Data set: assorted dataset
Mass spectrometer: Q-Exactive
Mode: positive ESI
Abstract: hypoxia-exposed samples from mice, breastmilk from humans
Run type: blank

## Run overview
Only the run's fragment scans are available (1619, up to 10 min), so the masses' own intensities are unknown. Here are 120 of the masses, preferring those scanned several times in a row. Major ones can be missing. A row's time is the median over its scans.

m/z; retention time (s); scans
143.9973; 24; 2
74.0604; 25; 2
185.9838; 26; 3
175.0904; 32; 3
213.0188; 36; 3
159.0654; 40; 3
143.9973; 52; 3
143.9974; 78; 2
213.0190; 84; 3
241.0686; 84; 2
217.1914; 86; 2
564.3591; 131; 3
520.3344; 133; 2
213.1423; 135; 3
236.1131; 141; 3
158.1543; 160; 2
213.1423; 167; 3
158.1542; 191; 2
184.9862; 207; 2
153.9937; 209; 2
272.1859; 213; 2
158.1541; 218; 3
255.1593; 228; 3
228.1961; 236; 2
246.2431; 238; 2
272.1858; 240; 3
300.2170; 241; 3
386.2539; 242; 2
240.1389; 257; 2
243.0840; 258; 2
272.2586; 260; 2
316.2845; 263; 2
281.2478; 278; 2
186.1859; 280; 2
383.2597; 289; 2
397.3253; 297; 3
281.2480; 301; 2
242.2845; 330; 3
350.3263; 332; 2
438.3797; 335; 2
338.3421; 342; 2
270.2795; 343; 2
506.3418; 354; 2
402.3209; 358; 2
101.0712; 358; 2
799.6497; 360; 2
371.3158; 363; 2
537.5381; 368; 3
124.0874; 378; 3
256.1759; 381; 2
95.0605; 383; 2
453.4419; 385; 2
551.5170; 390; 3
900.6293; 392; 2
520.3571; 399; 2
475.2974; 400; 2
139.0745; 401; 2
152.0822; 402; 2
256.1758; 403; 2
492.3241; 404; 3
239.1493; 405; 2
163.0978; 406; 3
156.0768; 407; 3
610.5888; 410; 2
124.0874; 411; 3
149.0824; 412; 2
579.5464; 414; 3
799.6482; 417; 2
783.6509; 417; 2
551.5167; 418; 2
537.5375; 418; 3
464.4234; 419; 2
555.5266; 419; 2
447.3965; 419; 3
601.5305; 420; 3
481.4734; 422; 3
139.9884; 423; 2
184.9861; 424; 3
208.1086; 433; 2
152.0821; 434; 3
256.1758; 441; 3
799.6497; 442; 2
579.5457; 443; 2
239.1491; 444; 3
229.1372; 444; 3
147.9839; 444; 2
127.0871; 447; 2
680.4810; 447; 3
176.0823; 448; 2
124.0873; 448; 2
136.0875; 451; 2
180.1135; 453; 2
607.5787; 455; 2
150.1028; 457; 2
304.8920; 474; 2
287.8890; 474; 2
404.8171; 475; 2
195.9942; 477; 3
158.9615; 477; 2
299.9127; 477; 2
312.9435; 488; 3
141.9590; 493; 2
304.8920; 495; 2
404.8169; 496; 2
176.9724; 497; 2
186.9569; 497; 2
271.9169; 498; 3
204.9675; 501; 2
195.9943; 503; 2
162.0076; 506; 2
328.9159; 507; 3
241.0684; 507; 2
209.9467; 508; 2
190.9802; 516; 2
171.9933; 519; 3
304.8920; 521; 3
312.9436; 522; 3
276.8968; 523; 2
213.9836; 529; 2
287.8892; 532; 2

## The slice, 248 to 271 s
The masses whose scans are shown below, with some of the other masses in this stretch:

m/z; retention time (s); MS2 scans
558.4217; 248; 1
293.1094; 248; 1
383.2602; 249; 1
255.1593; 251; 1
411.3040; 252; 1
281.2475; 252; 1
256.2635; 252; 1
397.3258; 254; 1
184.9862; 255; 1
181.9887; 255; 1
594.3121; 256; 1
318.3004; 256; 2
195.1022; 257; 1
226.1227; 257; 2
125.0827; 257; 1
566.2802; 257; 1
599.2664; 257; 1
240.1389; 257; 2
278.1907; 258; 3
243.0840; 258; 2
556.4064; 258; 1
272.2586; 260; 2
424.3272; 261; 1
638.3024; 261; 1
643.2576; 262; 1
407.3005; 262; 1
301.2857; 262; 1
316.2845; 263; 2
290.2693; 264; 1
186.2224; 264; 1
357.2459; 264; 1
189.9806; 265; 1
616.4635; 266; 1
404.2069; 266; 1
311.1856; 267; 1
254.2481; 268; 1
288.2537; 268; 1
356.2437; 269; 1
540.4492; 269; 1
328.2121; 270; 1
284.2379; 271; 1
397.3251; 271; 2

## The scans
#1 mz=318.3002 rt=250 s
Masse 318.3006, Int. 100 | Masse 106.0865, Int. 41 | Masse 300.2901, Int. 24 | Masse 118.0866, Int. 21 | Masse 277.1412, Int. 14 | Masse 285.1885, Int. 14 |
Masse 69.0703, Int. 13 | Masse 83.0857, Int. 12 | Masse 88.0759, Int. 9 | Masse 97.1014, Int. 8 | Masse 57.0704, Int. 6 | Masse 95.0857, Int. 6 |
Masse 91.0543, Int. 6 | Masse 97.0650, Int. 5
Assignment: Best ion formula, uncertain: C18H40NO3+.
Peak formulas, by exact mass: 57.0704: C4H9+; 69.0703: C5H9+; 83.0857: C6H11+; 88.0759: C4H10NO+; 91.0543: C7H7+; 95.0857: C7H11+; 97.0650: C6H9O+; 97.1014: C7H13+; 106.0865: C4H12NO2+; 118.0866: C5H12NO2+; 300.2901: C18H38NO2+ (loss of H2O); 318.3006: C18H40NO3+ precursor

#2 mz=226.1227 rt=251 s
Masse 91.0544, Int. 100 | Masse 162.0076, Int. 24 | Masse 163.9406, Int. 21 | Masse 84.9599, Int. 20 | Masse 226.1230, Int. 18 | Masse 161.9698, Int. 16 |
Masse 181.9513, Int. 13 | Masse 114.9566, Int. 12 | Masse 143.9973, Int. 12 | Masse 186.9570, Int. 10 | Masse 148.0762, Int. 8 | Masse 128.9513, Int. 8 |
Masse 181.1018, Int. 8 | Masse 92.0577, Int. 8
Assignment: Best ion formula, uncertain: C15H16NO+. Some main peaks are unassigned, so the spectrum may be mixed.

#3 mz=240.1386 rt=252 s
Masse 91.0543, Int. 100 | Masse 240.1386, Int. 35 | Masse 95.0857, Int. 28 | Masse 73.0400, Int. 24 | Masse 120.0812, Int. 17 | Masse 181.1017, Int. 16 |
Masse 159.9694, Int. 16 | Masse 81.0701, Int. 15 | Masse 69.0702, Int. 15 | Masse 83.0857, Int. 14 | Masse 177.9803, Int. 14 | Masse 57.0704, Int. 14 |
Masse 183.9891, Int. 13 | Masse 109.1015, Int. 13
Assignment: C16H18NO+; most likely C16H17NO as [M+H]+. No structure assigned.
Peak formulas, by exact mass: 57.0704: C4H9+ (loss of C12H9NO); 69.0702: C5H9+ (loss of C11H9NO); 81.0701: C6H9+ (loss of C10H9NO); 83.0857: C6H11+ (loss of C10H7NO); 91.0543: C7H7+ (loss of C9H11NO); 95.0857: C7H11+ (loss of C9H7NO); 109.1015: C8H13+ (loss of C8H5NO); 120.0812: C8H10N+ (loss of C8H8O); 181.1017: C14H13+ (loss of C2H5NO); 240.1386: C16H18NO+ precursor
Candidates for C16H17NO [M+H]+, with the chance of each: N,N-dibenzylacetamide, CC(=O)N(Cc1ccccc1)Cc1ccccc1, p=0.46; not listed, p=0.54

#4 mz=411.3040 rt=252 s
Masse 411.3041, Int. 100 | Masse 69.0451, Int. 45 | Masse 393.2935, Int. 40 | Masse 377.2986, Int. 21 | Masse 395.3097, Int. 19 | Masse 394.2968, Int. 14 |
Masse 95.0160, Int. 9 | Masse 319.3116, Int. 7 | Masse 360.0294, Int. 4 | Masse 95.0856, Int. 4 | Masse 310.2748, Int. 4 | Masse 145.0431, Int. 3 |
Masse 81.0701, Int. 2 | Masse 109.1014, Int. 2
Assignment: Losses from the precursor: H2O to 393.2935. Formula candidates: C23H43N2O2S+, score 0.77. If right, neutral C23H42N2O2S, [M+H]+. If C23H43N2O2S+: assigned product ions: 393.2935 C23H41N2OS+, 319.3116 C21H39N2+, 310.2748 C19H36NO2+, 145.0431 C5H9N2OS+, 95.0856 C7H11+, 95.0160 C2H7O2S+, 81.0701 C6H9+, 69.0451 C3H5N2+.

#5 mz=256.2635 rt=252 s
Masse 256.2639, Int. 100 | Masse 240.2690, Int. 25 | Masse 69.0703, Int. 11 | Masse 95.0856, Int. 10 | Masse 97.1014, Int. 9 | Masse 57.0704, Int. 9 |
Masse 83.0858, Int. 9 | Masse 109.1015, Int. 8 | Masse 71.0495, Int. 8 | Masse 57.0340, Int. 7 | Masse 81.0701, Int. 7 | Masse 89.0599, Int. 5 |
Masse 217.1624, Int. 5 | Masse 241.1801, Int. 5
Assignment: Best ion formula, uncertain: C16H34NO+.
Peak formulas, by exact mass: 57.0340: C3H5O+ (loss of C13H29N); 57.0704: C4H9+ (loss of C12H25NO); 69.0703: C5H9+ (loss of C11H25NO); 71.0495: C4H7O+ (loss of C12H27N); 81.0701: C6H9+; 83.0858: C6H11+ (loss of C10H23NO); 95.0856: C7H11+; 97.1014: C7H13+ (loss of C9H21NO); 109.1015: C8H13+; 256.2639: C16H34NO+ precursor

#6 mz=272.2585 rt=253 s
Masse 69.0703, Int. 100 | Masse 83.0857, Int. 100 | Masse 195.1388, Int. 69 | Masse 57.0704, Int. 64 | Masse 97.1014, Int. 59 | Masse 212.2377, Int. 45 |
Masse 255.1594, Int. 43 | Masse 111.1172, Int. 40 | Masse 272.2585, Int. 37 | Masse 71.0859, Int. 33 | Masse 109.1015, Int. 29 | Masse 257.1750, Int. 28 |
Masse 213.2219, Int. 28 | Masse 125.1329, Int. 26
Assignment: Ion formula C16H34NO2+; adduct and structure open.
Peak formulas, by exact mass: 57.0704: C4H9+; 69.0703: C5H9+; 71.0859: C5H11+; 83.0857: C6H11+ (loss of C10H23NO2); 97.1014: C7H13+ (loss of C9H21NO2); 109.1015: C8H13+; 111.1172: C8H15+ (loss of C8H19NO2); 125.1329: C9H17+ (loss of C7H17NO2); 212.2377: C14H30N+ (loss of C2H4O2); 213.2219: C14H29O+ (loss of C2H5NO); 272.2585: C16H34NO2+ precursor

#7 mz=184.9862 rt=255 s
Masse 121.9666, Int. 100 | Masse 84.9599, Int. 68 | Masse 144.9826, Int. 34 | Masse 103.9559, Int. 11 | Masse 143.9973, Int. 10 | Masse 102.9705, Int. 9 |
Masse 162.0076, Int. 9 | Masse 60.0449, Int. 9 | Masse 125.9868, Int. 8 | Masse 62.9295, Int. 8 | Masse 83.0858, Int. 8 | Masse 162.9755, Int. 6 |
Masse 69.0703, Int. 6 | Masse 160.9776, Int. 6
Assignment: Not annotated.

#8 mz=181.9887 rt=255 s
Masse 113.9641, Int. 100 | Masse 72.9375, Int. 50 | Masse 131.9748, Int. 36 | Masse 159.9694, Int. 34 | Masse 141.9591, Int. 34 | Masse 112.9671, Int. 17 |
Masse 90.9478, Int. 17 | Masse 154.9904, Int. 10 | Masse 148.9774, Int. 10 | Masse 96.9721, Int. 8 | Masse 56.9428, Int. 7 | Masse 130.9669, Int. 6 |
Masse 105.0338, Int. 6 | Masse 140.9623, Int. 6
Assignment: Likely inorganic or metal-containing ion.

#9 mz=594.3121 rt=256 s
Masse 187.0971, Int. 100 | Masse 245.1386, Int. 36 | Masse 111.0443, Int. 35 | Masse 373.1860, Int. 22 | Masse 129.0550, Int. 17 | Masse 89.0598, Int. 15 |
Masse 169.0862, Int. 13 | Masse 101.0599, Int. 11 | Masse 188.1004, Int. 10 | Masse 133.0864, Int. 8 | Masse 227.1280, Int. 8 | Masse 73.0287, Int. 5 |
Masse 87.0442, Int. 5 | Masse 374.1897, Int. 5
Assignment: C27H48NO13+; most likely C27H44O13 as [M+NH4]+. No structure assigned.
Peak formulas, by exact mass: 73.0287: C3H5O2+; 87.0442: C4H7O2+; 89.0598: C4H9O2+; 101.0599: C5H9O2+; 111.0443: C6H7O2+; 129.0550: C6H9O3+; 133.0864: C6H13O3+; 169.0862: C9H13O3+; 187.0971: C9H15O4+; 227.1280: C12H19O4+; 245.1386: C12H21O5+; 373.1860: C18H29O8+

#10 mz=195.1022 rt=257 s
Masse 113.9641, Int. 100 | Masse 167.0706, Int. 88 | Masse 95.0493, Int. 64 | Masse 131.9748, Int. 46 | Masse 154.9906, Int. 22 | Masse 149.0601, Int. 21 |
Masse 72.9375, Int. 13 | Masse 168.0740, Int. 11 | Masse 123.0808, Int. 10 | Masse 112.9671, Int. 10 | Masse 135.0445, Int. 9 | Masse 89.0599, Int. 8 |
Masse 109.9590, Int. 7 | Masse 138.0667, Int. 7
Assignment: Best ion formula, uncertain: C11H15O3+.

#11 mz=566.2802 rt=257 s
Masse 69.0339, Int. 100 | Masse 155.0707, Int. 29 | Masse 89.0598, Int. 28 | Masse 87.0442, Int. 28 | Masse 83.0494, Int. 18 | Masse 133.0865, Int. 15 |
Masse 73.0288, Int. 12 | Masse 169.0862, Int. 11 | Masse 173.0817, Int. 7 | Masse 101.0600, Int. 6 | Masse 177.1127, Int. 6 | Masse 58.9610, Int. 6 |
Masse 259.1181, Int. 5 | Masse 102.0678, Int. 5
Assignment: C25H44NO13+; most likely C25H40O13 as [M+NH4]+. No structure assigned.
Peak formulas, by exact mass: 69.0339: C4H5O+; 73.0288: C3H5O2+; 83.0494: C5H7O+; 87.0442: C4H7O2+; 89.0598: C4H9O2+; 101.0600: C5H9O2+; 133.0865: C6H13O3+; 155.0707: C8H11O3+; 169.0862: C9H13O3+; 173.0817: C8H13O4+; 177.1127: C8H17O4+; 259.1181: C12H19O6+
Candidates for C25H40O13 [M+NH4]+, with the chance of each: COC(=O)CC(C)OC(=O)CC(C)OC(=O)CC(C)OC(=O)CC(C)OC(=O)CC(C)OC(=O)CC(C)O (in silico), p=0.20; not listed, p=0.80

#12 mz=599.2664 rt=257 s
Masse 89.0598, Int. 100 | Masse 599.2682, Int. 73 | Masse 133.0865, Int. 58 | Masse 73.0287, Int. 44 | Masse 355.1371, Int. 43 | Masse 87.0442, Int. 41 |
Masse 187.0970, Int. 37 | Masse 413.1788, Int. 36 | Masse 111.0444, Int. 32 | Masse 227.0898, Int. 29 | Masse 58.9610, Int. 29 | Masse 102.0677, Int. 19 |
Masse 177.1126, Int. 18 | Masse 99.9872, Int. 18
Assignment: Appears at about the same time as scan 9, and together they fit one molecule, C27H44O13, as [M+NH4]+ there and [M+Na]+ here. That would make the ion C27H44NaO13+.
Peak formulas, by exact mass: 73.0287: C3H5O2+; 87.0442: C4H7O2+; 89.0598: C4H9O2+; 111.0444: C6H7O2+; 133.0865: C6H13O3+; 177.1126: C8H17O4+; 187.0970: C9H15O4+; 227.0898: C9H16NaO5+; 355.1371: C15H24NaO8+; 413.1788: C18H30NaO9+ (loss of C9H14O4); 599.2682: C27H44NaO13+ precursor

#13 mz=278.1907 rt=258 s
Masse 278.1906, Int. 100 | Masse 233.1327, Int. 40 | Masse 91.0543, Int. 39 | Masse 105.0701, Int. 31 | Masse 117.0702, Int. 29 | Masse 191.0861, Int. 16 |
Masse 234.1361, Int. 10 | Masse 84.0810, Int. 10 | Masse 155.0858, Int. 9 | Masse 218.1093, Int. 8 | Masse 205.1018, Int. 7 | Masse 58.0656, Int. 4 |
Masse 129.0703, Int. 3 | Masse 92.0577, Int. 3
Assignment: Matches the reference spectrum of Amitriptyline. Formula C20H23N, ion [M+H]+, structure C1Cc2ccccc2C(=CCCN(C)C)c2ccccc21.
Peak formulas, by exact mass: 58.0656: C3H8N+ dimethyliminium; 84.0810: C5H10N+ (loss of C15H14); 91.0543: C7H7+ benzyl/tropylium; 105.0701: C8H9+ (loss of C12H15N); 117.0702: C9H9+ (loss of C11H15N); 129.0703: C10H9+ (loss of C10H15N); 155.0858: C12H11+ (loss of C8H13N); 191.0861: C15H11+ (loss of C5H13N); 205.1018: C16H13+ (*C=C1c2ccccc2CCc2ccccc21); 218.1093: C17H14+•; 233.1327: C18H17+ (loss of C2H7N); 278.1906: C20H24N+ precursor

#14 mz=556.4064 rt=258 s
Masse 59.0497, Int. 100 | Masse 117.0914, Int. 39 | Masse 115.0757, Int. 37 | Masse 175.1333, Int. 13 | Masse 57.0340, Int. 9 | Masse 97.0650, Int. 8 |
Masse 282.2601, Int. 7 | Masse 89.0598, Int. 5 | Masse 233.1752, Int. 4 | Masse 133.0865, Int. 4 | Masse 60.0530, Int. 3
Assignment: C27H58NO10+; most likely C27H54O10 as [M+NH4]+. No structure assigned. Class: Organooxygen compounds.
Peak formulas, by exact mass: 57.0340: C3H5O+; 59.0497: C3H7O+; 89.0598: C4H9O2+; 97.0650: C6H9O+; 115.0757: C6H11O2+; 117.0914: C6H13O2+; 175.1333: C9H19O3+; 233.1752: C12H25O4+
Candidates for C27H54O10 [M+NH4]+, with the chance of each: CC(O)COC(C)COC(C)COC(C)COC(C)COC(C)COC(C)COC(C)COCC1CO1 (in silico), p=0.11; CC(CO)OCC(C)OCC(C)OCC(C)OCC(C)OCC(C)OCC(C)OCC(C)OCC1CO1 (in silico), p=0.03; not listed, p=0.86

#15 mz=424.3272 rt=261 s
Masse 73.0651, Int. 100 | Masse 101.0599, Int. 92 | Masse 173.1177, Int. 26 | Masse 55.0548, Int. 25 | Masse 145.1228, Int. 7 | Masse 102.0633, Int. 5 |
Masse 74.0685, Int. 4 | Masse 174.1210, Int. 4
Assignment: Formula candidates: C21H46NO7+, score 0.85. If C21H46NO7+: peaks explained: 173.1177 C9H17O3+, 145.1228 C8H17O2+, 101.0599 C5H9O2+, 73.0651 C4H9O+, 55.0548 C4H7+.

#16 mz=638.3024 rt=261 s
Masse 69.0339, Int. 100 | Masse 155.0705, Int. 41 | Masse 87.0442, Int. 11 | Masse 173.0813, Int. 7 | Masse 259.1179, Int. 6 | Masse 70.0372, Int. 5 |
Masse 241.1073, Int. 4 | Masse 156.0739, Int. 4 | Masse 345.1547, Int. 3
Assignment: [M+NH4]+ of C28H44O15, probably CC(O)CC(=O)OC(C)CC(=O)OC(C)CC(=O)OC(C)CC(=O)OC(C)CC(=O)OC(C)CC(=O)OC(C)CC(=O)O.
Peak formulas, by exact mass: 69.0339: C4H5O+; 87.0442: C4H7O2+; 155.0705: C8H11O3+; 173.0813: C8H13O4+; 241.1073: C12H17O5+; 259.1179: C12H19O6+
Candidates for C28H44O15 [M+NH4]+, with the chance of each: CC(O)CC(=O)OC(C)CC(=O)OC(C)CC(=O)OC(C)CC(=O)OC(C)CC(=O)OC(C)CC(=O)OC(C)CC(=O)O, p=0.78; not listed, p=0.22

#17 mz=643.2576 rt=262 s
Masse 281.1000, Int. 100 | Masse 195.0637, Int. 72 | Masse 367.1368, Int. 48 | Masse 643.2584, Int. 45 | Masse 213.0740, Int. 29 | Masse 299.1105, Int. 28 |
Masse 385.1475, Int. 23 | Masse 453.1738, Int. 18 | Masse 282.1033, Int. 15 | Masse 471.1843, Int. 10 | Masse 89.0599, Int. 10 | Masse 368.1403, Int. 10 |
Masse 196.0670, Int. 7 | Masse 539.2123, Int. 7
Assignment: Comes out with scan 16, and together they fit one molecule, C28H44O15, as [M+NH4]+ there and [M+Na]+ here. [M+Na]+ of C28H44O15, probably CC(O)CC(=O)OC(C)CC(=O)OC(C)CC(=O)OC(C)CC(=O)OC(C)CC(=O)OC(C)CC(=O)OC(C)CC(=O)O.
Peak formulas, by exact mass: 89.0599: C4H9O2+; 195.0637: C8H12NaO4+; 213.0740: C8H14NaO5+; 281.1000: C12H18NaO6+; 299.1105: C12H20NaO7+; 367.1368: C16H24NaO8+; 385.1475: C16H26NaO9+; 453.1738: C20H30NaO10+ (loss of C8H14O5); 471.1843: C20H32NaO11+ (loss of C8H12O4); 643.2584: C28H44NaO15+ precursor
Candidates for C28H44O15 [M+Na]+, with the chance of each: CC(O)CC(=O)OC(C)CC(=O)OC(C)CC(=O)OC(C)CC(=O)OC(C)CC(=O)OC(C)CC(=O)OC(C)CC(=O)O, p=0.79; not listed, p=0.21

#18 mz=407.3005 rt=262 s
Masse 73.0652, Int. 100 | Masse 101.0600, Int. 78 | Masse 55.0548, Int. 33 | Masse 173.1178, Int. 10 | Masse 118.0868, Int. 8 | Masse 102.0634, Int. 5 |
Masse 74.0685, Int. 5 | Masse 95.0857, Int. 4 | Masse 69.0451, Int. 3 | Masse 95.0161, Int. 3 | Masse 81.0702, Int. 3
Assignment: Formula candidates: C21H43O7+, score 0.54. If right, neutral C21H42O7, [M+H]+. If C21H43O7+: assigned product ions: 173.1178 C9H17O3+, 101.0600 C5H9O2+, 73.0652 C4H9O+, 55.0548 C4H7+.

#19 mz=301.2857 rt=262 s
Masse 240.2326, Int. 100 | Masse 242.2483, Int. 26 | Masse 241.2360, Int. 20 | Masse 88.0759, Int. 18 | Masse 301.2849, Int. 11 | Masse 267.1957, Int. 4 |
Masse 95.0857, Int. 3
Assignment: Likely lauramidopropyl dimethylamine oxide, CCCCCCCCCCCC(=O)NCCC[N+](C)(C)[O-] or a close isomer (C17H36N2O2, [M+H]+).
Peak formulas, by exact mass: 88.0759: C4H10NO+; 240.2326: C15H30NO+ (loss of C2H7NO); 242.2483: C15H32NO+ (loss of C2H5NO); 301.2849: C17H37N2O2+ precursor

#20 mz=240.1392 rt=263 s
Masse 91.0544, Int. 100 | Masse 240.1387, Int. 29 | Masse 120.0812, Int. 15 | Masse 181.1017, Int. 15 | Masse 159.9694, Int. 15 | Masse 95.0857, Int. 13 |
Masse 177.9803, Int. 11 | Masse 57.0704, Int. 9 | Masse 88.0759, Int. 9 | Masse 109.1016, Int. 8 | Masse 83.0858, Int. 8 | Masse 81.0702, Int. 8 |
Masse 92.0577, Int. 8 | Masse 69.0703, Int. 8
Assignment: C16H18NO+; most likely C16H17NO as [M+H]+. No structure assigned.
Peak formulas, by exact mass: 57.0704: C4H9+ (loss of C12H9NO); 69.0703: C5H9+ (loss of C11H9NO); 81.0702: C6H9+ (loss of C10H9NO); 83.0858: C6H11+ (loss of C10H7NO); 88.0759: C4H10NO+ (loss of C12H8); 91.0544: C7H7+ (loss of C9H11NO); 95.0857: C7H11+ (loss of C9H7NO); 109.1016: C8H13+ (loss of C8H5NO); 120.0812: C8H10N+ (loss of C8H8O); 181.1017: C14H13+ (loss of C2H5NO); 240.1387: C16H18NO+ precursor
Candidates for C16H17NO [M+H]+, with the chance of each: N,N-dibenzylacetamide, CC(=O)N(Cc1ccccc1)Cc1ccccc1, p=0.46; not listed, p=0.54

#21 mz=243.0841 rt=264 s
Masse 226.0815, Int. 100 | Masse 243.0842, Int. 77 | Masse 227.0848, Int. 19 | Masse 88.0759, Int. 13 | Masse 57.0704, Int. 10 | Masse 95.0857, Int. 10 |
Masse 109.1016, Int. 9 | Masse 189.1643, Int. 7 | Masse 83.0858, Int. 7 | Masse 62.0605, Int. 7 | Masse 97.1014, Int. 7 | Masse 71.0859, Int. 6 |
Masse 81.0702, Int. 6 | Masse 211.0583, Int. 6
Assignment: Fragments with one fitting formula: 88.0759 C4H10NO+, 83.0858 C6H11+, 81.0702 C6H9+, 71.0859 C5H11+, 62.0605 C2H8NO+, 57.0704 C4H9+.

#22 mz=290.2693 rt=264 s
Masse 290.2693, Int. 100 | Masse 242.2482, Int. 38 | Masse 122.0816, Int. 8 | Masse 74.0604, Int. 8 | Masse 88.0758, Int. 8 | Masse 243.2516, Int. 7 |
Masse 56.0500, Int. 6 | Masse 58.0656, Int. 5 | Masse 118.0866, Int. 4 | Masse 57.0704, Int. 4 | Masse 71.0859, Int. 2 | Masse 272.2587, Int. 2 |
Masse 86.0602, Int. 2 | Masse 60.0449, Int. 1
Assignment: Ion formula C16H36NO3+; adduct and structure open.
Peak formulas, by exact mass: 56.0500: C3H6N+; 57.0704: C4H9+; 58.0656: C3H8N+; 71.0859: C5H11+; 74.0604: C3H8NO+; 86.0602: C4H8NO+; 88.0758: C4H10NO+; 118.0866: C5H12NO2+ (loss of C11H24O); 122.0816: C4H12NO3+ (loss of C12H24); 242.2482: C15H32NO+ (loss of CH4O2); 272.2587: C16H34NO2+ (loss of H2O); 290.2693: C16H36NO3+ precursor

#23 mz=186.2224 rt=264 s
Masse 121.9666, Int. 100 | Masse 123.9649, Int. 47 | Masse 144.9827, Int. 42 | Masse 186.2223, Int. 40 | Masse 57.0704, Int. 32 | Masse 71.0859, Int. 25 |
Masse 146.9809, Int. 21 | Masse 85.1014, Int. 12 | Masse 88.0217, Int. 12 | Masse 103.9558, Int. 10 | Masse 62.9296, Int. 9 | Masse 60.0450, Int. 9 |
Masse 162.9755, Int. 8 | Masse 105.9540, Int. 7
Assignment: Best ion formula, uncertain: C12H28N+. Some main peaks are unassigned, so the spectrum may be mixed.

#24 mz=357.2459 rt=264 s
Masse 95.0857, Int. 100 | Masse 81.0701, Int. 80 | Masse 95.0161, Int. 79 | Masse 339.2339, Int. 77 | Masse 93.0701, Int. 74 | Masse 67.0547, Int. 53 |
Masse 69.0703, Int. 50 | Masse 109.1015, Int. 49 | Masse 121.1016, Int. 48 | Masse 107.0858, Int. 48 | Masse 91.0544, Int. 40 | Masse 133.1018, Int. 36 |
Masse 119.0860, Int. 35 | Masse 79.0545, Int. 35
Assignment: Fragments with one fitting formula: 133.1018 C10H13+, 121.1016 C9H13+, 119.0860 C9H11+, 109.1015 C8H13+, 107.0858 C8H11+, 95.0857 C7H11+, 93.0701 C7H9+, 91.0544 C7H7+, 81.0701 C6H9+, 79.0545 C6H7+, 69.0703 C5H9+, 67.0547 C5H7+. Often a marker: 91.0544 (benzyl or tropylium); isomers are possible.

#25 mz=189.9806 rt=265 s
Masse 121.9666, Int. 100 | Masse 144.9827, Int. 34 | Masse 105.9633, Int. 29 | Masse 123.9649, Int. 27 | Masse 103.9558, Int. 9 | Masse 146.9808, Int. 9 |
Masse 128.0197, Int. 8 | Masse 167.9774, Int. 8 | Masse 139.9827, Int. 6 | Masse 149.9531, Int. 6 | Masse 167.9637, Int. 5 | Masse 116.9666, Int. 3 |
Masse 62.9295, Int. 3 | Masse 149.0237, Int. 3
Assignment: Likely inorganic or metal-containing ion.

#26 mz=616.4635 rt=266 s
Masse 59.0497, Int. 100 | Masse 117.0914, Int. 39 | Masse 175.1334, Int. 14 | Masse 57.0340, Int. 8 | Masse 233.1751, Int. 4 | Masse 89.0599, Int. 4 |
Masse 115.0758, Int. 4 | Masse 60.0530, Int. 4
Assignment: [M+NH4]+ of C30H62O11, probably PPG (10), CC(O)COC(C)COC(C)COC(C)COC(C)COC(C)COC(C)COC(C)COC(C)COC(C)CO.
Peak formulas, by exact mass: 57.0340: C3H5O+; 59.0497: C3H7O+; 89.0599: C4H9O2+ (*COC(C)CO); 117.0914: C6H13O2+; 175.1334: C9H19O3+; 233.1751: C12H25O4+
Candidates for C30H62O11 [M+NH4]+, with the chance of each: PPG (10), CC(O)COC(C)COC(C)COC(C)COC(C)COC(C)COC(C)COC(C)COC(C)COC(C)CO, p=0.81; CC(O)COC(C)COC(C)COC(C)COC(C)COCC(C)OCC(C)OCC(C)OCC(C)OCC(C)O, p=0.06; not listed, p=0.13

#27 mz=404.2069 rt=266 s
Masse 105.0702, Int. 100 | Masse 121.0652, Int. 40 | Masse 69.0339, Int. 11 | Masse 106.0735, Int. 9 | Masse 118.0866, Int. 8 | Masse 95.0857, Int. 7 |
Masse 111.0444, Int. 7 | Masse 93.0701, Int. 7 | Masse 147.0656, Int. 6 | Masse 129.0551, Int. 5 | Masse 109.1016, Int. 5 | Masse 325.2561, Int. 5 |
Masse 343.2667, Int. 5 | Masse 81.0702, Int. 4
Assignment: C22H30NO6+; most likely C22H26O6 as [M+NH4]+. No structure assigned.
Peak formulas, by exact mass: 69.0339: C4H5O+; 81.0702: C6H9+; 93.0701: C7H9+; 95.0857: C7H11+; 105.0702: C8H9+; 109.1016: C8H13+; 111.0444: C6H7O2+; 121.0652: C8H9O+; 129.0551: C6H9O3+; 147.0656: C6H11O4+
Candidates for C22H26O6 [M+NH4]+, with the chance of each: Cc1ccc(C2OC3COC(c4ccc(C)cc4)OC3C(C(O)CO)O2)cc1, p=0.47; Cc1ccc(C2OCC(C(O)C(O)C3COC(c4ccc(C)cc4)O3)O2)cc1, p=0.09; Cc1ccccc1C1OC2COC(c3ccccc3C)OC2C(C(O)CO)O1, p=0.04; Cc1ccc(C2OCC(C3OC(c4ccc(C)cc4)OC3C(O)CO)O2)cc1, p=0.03; not listed, p=0.37

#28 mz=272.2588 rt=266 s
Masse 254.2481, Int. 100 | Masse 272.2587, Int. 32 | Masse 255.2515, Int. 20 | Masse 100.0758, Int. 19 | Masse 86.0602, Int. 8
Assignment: C16H34NO2+; most likely C16H33NO2 as [M+H]+. No structure assigned.
Peak formulas, by exact mass: 86.0602: C4H8NO+ (loss of C12H26O); 100.0758: C5H10NO+ (loss of C11H24O); 254.2481: C16H32NO+ (loss of H2O); 272.2587: C16H34NO2+ precursor
Candidates for C16H33NO2 [M+H]+, with the chance of each: CCCCCCCCCCCCN1CCOC(O)C1 (in silico), p=0.11; not listed, p=0.89

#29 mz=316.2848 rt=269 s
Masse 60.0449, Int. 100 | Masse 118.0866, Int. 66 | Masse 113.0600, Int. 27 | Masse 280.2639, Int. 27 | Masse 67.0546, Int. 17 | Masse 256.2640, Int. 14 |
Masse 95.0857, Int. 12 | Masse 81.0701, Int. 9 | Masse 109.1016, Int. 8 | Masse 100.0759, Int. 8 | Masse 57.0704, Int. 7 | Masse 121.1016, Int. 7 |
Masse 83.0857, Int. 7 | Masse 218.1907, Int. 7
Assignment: Ion formula C18H38NO3+; adduct and structure open.
Peak formulas, by exact mass: 57.0704: C4H9+; 60.0449: C2H6NO+; 67.0546: C5H7+; 81.0701: C6H9+; 83.0857: C6H11+; 95.0857: C7H11+; 100.0759: C5H10NO+; 109.1016: C8H13+; 113.0600: C6H9O2+; 118.0866: C5H12NO2+ (loss of C13H26O); 121.1016: C9H13+; 218.1907: C15H24N+; 256.2640: C16H34NO+ (loss of C2H4O2); 280.2639: C18H34NO+ (loss of 2 H2O)

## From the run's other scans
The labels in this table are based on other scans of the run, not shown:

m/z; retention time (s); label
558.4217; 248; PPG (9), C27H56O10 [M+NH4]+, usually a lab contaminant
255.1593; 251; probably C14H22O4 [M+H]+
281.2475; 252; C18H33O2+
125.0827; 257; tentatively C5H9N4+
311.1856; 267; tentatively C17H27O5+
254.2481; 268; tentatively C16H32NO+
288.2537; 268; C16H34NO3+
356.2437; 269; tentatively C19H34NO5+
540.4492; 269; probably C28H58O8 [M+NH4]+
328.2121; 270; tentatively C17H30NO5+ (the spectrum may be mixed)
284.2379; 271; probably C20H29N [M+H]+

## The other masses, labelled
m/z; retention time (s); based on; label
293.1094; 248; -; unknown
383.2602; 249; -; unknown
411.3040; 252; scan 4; unknown
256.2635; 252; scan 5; tentatively C16H34NO+
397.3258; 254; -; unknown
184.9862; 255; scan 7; unknown
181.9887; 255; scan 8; probably an inorganic or metal-containing ion
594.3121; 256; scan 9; probably C27H44O13 [M+NH4]+
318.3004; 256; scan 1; tentatively C18H40NO3+
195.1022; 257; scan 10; tentatively C11H15O3+
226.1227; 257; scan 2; tentatively C15H16NO+ (the spectrum may be mixed)
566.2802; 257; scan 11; probably C25H40O13 [M+NH4]+
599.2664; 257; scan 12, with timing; probably [M+Na]+ of the molecule that gives 594.3121 (C27H44O13)
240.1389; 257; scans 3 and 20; probably C16H17NO [M+H]+
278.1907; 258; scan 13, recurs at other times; putatively Amitriptyline, C20H23N [M+H]+ (perhaps background, or a peak's tail)
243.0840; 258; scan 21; unknown
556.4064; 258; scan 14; probably C27H54O10 [M+NH4]+
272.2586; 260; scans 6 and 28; probably C16H33NO2 [M+H]+
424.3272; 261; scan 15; unknown
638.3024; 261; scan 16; likely CC(O)CC(=O)OC(C)CC(=O)OC(C)CC(=O)OC(C)CC(=O)OC(C)CC(=O)OC(C)CC(=O)OC(C)CC(=O)O, C28H44O15 [M+NH4]+, usually a lab contaminant
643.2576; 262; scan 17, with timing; probably [M+Na]+ of the molecule that gives 638.3024 (C28H44O15), usually a lab contaminant
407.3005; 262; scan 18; unknown
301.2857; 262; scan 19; likely lauramidopropyl dimethylamine oxide or an isomer, C17H36N2O2 [M+H]+, usually a lab contaminant
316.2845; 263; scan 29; C18H38NO3+
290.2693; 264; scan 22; C16H36NO3+
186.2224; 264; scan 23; tentatively C12H28N+ (the spectrum may be mixed)
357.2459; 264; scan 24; unknown
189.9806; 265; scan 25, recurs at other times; probably an inorganic or metal-containing ion (perhaps background, or a peak's tail)
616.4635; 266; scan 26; likely PPG (10), C30H62O11 [M+NH4]+, usually a lab contaminant
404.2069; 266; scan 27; probably C22H26O6 [M+NH4]+
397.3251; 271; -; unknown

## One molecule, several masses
- At 256 s, 2 masses probably come from one molecule, C27H44O13: 594.3121 [M+NH4]+ and 599.2664 [M+Na]+.
- At 261 s, 2 masses probably come from one molecule, likely CC(O)CC(=O)OC(C)CC(=O)OC(C)CC(=O)OC(C)CC(=O)OC(C)CC(=O)OC(C)CC(=O)OC(C)CC(=O)O (C28H44O15), usually a lab contaminant: 638.3024 [M+NH4]+ and 643.2576 [M+Na]+.